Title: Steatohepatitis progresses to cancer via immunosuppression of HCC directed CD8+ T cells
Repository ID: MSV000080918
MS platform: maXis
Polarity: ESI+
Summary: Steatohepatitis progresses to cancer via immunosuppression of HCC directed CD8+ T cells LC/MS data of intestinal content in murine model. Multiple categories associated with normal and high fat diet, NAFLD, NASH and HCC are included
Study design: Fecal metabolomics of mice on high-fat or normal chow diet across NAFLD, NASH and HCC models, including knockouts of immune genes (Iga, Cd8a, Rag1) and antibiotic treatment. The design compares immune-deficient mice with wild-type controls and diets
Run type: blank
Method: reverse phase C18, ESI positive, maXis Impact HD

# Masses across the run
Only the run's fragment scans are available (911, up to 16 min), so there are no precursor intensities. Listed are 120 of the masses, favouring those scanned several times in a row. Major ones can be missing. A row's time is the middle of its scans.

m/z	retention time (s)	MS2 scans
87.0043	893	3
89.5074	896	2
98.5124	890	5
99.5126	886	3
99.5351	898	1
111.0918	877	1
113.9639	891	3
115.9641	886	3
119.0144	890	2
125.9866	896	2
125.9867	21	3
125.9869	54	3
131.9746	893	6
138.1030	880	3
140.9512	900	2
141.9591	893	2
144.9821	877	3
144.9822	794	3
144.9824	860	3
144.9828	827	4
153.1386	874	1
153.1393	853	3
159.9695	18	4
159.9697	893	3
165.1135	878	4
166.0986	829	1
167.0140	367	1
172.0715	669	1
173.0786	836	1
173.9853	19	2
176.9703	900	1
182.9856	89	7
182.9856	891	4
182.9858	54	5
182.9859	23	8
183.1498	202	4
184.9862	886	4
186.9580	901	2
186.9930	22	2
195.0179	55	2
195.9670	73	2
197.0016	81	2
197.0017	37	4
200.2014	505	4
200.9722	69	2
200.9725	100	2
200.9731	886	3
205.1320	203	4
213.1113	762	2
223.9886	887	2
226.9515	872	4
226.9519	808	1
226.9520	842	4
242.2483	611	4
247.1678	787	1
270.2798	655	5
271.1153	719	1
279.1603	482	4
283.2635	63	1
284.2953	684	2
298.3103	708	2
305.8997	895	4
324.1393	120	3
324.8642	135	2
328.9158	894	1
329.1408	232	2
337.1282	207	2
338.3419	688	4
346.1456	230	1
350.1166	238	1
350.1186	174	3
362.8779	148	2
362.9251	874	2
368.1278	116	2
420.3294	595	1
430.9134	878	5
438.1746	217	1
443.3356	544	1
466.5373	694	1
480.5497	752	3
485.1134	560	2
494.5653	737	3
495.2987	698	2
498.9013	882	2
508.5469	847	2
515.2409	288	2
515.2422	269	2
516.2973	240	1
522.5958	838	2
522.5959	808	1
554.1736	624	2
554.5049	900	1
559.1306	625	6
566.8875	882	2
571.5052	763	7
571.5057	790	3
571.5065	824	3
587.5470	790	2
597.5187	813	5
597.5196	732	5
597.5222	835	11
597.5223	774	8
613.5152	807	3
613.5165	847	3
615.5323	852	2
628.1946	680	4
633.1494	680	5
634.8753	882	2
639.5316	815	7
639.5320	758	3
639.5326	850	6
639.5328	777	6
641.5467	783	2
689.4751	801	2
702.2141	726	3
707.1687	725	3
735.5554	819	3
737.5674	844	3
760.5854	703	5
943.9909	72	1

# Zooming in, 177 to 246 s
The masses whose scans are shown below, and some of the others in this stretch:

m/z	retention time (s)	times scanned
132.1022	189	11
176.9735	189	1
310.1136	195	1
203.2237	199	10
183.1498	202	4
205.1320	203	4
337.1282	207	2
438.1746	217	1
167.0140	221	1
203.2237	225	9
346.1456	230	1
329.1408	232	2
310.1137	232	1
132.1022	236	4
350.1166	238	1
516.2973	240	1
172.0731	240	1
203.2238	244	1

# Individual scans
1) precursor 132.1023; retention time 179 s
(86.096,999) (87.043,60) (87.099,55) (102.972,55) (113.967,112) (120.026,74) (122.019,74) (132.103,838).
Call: [M+H]+ of C6H13NO2; a weak lead is Leucine, CC(C)CC(N)C(=O)O or something close to it. Estimated probability 0.56. Class: Carboxylic acids and derivatives. A better scan would help confirm this.
Fragment ions: m/z 86.096 C5H12N+ (loss of CH2O2); m/z 87.043 C4H7O2+ (loss of C2H7N); m/z 132.103 C6H14NO2+ (precursor)

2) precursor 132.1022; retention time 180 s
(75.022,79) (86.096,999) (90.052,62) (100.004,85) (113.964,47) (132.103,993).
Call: Ion C6H14NO2+, likely [M+H]+ of C6H13NO2; structure open. Estimated probability 0.92. Class: Carboxylic acids and derivatives. A better scan would help confirm this.
Fragment ions: m/z 86.096 C5H12N+ (loss of CH2O2); m/z 132.103 C6H14NO2+ (precursor)
Ranked candidates for C6H13NO2 [M+H]+: 2-(propylamino)propanoic acid, CCCNC(C)C(=O)O 0.09; Leucine, CC(C)CC(N)C(=O)O 0.08; other 0.83

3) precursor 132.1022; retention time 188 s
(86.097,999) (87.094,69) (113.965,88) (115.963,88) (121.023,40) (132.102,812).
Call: [M+H]+ of C6H13NO2; a weak lead is Leucine, CC(C)CC(N)C(=O)O or something close to it. Estimated probability 0.64.
Fragment ions: m/z 86.097 C5H12N+ (loss of CH2O2); m/z 132.102 C6H14NO2+ (precursor)

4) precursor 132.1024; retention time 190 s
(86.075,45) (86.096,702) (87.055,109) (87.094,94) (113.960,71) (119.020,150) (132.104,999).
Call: Low-mass fragments fit 87.055 C3H7N2O+, 86.096 C5H12N+. Commonly read as 86.096 (leucine or isoleucine immonium), though other structures fit. Candidate ion formulas, none certain: C6H14NO2+ 0.33.

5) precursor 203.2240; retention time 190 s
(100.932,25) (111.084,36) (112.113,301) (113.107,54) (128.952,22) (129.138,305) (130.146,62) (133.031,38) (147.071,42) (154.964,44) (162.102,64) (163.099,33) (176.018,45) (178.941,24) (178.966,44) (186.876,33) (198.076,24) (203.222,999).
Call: Ion formula C10H27N4+; adduct and structure open. A better scan would help confirm this.

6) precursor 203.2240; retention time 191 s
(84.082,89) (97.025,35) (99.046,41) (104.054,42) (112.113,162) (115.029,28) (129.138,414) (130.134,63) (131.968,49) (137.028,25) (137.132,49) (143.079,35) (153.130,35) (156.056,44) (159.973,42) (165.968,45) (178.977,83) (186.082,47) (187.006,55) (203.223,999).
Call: Ion C10H27N4+, likely [M+H]+ of C10H26N4; structure open.

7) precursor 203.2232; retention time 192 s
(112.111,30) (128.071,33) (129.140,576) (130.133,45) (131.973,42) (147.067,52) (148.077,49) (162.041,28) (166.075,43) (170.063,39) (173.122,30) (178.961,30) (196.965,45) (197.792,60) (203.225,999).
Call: Ion C10H27N4+, likely [M+H]+ of C10H26N4; structure open. Estimated probability 0.71. Class: Organonitrogen compounds.
Fragment ions: m/z 129.140 C7H17N2+ (loss of C3H10N2); m/z 130.133 C6H16N3+ (loss of C4H11N); m/z 203.225 C10H27N4+ (precursor)
Ranked candidates for C10H26N4 [M+H]+: Spermine, NCCCNCCCCNCCCN 0.44; Thermospermine, NCCCCNCCCNCCCN 0.05; other 0.51

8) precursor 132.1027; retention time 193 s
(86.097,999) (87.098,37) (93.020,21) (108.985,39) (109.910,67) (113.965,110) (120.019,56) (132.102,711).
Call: [M+H]+ of C6H13NO2; a weak lead is Leucine, CC(C)CC(N)C(=O)O or something close to it. Estimated probability 0.56. Class: Carboxylic acids and derivatives. A better scan would help confirm this.
Fragment ions: m/z 86.097 C5H12N+ (loss of CH2O2); m/z 132.102 C6H14NO2+ (precursor)

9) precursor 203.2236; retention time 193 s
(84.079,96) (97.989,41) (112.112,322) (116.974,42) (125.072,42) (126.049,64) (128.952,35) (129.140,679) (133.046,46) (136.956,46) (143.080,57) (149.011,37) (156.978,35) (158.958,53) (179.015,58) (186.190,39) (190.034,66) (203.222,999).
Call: [M+H]+ of C10H26N4; best candidate, uncertain: Spermine, NCCCNCCCCNCCCN. Estimated probability 0.58. Class: Organonitrogen compounds.
Fragment ions: m/z 129.140 C7H17N2+ (loss of C3H10N2); m/z 203.222 C10H27N4+ (precursor)
Ranked candidates for C10H26N4 [M+H]+: Spermine, NCCCNCCCCNCCCN 0.58; other 0.42

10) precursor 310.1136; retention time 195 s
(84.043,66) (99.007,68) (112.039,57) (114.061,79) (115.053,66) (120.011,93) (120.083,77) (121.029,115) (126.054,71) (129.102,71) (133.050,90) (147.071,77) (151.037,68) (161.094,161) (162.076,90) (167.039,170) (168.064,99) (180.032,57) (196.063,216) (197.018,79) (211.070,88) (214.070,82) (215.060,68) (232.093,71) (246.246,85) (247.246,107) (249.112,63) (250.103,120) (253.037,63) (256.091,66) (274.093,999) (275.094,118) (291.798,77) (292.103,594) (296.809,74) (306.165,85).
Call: Ion C11H20NO9+, likely [M+H]+ of C11H19NO9; structure open. Estimated probability 0.81.
Fragment ions: m/z 84.043 C4H6NO+; m/z 99.007 C4H3O3+; m/z 112.039 C5H6NO2+; m/z 115.053 C9H7+; m/z 121.029 C7H5O2+; m/z 126.054 C6H8NO2+; m/z 133.050 C5H9O4+; m/z 162.076 C6H12NO4+; m/z 168.064 C8H10NO3+; m/z 214.070 C9H12NO5+; m/z 274.093 C11H16NO7+ (loss of 2 H2O); m/z 292.103 C11H18NO8+ (loss of H2O)
Ranked candidates for C11H19NO9 [M+H]+: CC(=O)NC(C(O)C(O)CO)C1OC(O)(C(=O)O)CC1O 0.15; N-acetylneuraminate, CC(=O)NC1C(O)CC(O)(C(=O)O)OC1C(O)C(O)CO 0.11; Aceneuramic acid, CC(=O)NC(C(O)CC(=O)C(=O)O)C(O)C(O)C(O)CO 0.09; CC(=O)NC1C(O)CC2(OC1C(O)C(O)CO)OC2(O)O 0.06; other 0.59

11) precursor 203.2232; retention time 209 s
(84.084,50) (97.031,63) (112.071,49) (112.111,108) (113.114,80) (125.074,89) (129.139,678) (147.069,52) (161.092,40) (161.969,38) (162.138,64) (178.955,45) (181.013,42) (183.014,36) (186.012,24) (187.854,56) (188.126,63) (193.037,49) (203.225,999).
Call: Ion C10H27N4+, likely [M+H]+ of C10H26N4; structure open. Estimated probability 0.94. Class: Organonitrogen compounds.
Fragment ions: m/z 129.139 C7H17N2+ (loss of C3H10N2); m/z 203.225 C10H27N4+ (precursor)
Ranked candidates for C10H26N4 [M+H]+: Spermine, NCCCNCCCCNCCCN 0.44; Thermospermine, NCCCCNCCCNCCCN 0.10; other 0.46

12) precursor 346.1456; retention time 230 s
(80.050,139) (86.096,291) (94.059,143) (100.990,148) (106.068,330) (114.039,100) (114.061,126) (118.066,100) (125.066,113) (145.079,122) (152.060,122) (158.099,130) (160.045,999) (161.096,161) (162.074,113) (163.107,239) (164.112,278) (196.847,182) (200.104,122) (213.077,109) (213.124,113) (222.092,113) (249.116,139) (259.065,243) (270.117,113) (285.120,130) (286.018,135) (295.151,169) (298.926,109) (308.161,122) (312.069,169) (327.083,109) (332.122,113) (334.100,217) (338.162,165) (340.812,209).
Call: Low-mass fragments fit 86.096 C5H12N+, 80.050 C5H6N+. Commonly read as 86.096 (leucine or isoleucine immonium), though other structures fit.

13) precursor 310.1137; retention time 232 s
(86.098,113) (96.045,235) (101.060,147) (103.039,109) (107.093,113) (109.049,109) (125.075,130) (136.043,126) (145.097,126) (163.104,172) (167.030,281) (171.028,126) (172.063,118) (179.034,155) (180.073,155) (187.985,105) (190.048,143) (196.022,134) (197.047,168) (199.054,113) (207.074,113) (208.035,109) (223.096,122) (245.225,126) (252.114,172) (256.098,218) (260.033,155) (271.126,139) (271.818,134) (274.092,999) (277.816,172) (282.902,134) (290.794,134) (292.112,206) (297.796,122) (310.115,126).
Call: Neutral losses: 2 H2O to 274.092. Low-mass fragments fit 103.039 C4H7O3+.

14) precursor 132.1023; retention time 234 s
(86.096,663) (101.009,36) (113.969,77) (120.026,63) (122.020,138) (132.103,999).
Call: Ion C6H14NO2+, likely [M+H]+ of C6H13NO2; structure open. Estimated probability 0.84.
Fragment ions: m/z 86.096 C5H12N+ (loss of CH2O2); m/z 132.103 C6H14NO2+ (precursor)
Ranked candidates for C6H13NO2 [M+H]+: Isoleucine, CCC(C)C(N)C(=O)O 0.13; Leucine, CC(C)CC(N)C(=O)O 0.05; other 0.82

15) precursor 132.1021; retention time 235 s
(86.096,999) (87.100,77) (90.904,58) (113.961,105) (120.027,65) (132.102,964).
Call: [M+H]+ of C6H13NO2; a weak lead is Leucine, CC(C)CC(N)C(=O)O or something close to it. Estimated probability 0.61. Class: Carboxylic acids and derivatives.
Fragment ions: m/z 86.096 C5H12N+ (loss of CH2O2); m/z 132.102 C6H14NO2+ (precursor)

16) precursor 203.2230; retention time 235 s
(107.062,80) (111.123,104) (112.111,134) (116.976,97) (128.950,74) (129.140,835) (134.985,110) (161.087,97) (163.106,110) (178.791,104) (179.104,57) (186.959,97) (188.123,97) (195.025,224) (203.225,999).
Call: Best ion formula, uncertain: C10H27N4+.

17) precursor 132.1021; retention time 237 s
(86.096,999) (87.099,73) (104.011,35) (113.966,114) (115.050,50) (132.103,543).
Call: [M+H]+ of C6H13NO2; a weak lead is Leucine, CC(C)CC(N)C(=O)O or something close to it. Estimated probability 0.61. Class: Carboxylic acids and derivatives.
Fragment ions: m/z 86.096 C5H12N+ (loss of CH2O2); m/z 132.103 C6H14NO2+ (precursor)

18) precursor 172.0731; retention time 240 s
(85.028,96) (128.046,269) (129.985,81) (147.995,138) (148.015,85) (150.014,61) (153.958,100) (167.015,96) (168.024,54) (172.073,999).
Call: [M+H]+ of C6H9N3O3; best candidate, uncertain: Metronidazole, Cc1ncc([N+](=O)[O-])n1CCO.

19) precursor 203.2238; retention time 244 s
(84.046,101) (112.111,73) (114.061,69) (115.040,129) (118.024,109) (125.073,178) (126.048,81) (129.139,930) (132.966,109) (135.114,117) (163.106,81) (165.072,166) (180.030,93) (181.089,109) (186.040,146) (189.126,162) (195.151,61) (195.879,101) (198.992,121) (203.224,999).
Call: [M+H]+ of C10H26N4; a weak lead is Spermine, NCCCNCCCCNCCCN or something close to it.

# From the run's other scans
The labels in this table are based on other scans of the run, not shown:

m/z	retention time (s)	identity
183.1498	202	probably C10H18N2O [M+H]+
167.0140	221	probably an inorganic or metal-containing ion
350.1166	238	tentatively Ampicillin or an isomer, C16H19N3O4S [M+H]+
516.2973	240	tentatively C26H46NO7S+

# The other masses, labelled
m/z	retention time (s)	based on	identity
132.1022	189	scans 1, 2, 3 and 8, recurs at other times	tentatively Leucine or an isomer, C6H13NO2 [M+H]+ (perhaps background, or a peak's tail)
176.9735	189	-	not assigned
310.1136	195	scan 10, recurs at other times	probably C11H19NO9 [M+H]+ (perhaps background, or a peak's tail)
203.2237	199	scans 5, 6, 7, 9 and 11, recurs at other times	tentatively Spermine, C10H26N4 [M+H]+ (perhaps background, or a peak's tail)
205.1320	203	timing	probably [M+Na]+ of the molecule that gives 183.1498 (C10H18N2O)
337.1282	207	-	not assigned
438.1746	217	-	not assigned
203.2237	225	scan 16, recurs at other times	tentatively C10H27N4+ (perhaps background, or a peak's tail)
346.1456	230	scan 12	not assigned
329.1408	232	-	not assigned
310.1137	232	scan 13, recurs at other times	not assigned (perhaps background, or a peak's tail)
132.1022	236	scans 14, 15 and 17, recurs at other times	tentatively Leucine or an isomer, C6H13NO2 [M+H]+ (perhaps background, or a peak's tail)
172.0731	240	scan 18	tentatively Metronidazole, C6H9N3O3 [M+H]+
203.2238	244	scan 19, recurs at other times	tentatively Spermine or an isomer, C10H26N4 [M+H]+ (perhaps background, or a peak's tail)

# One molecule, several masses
- At 202 s, 2 masses probably come from one molecule, C10H18N2O: 183.1498 [M+H]+ and 205.1320 [M+Na]+.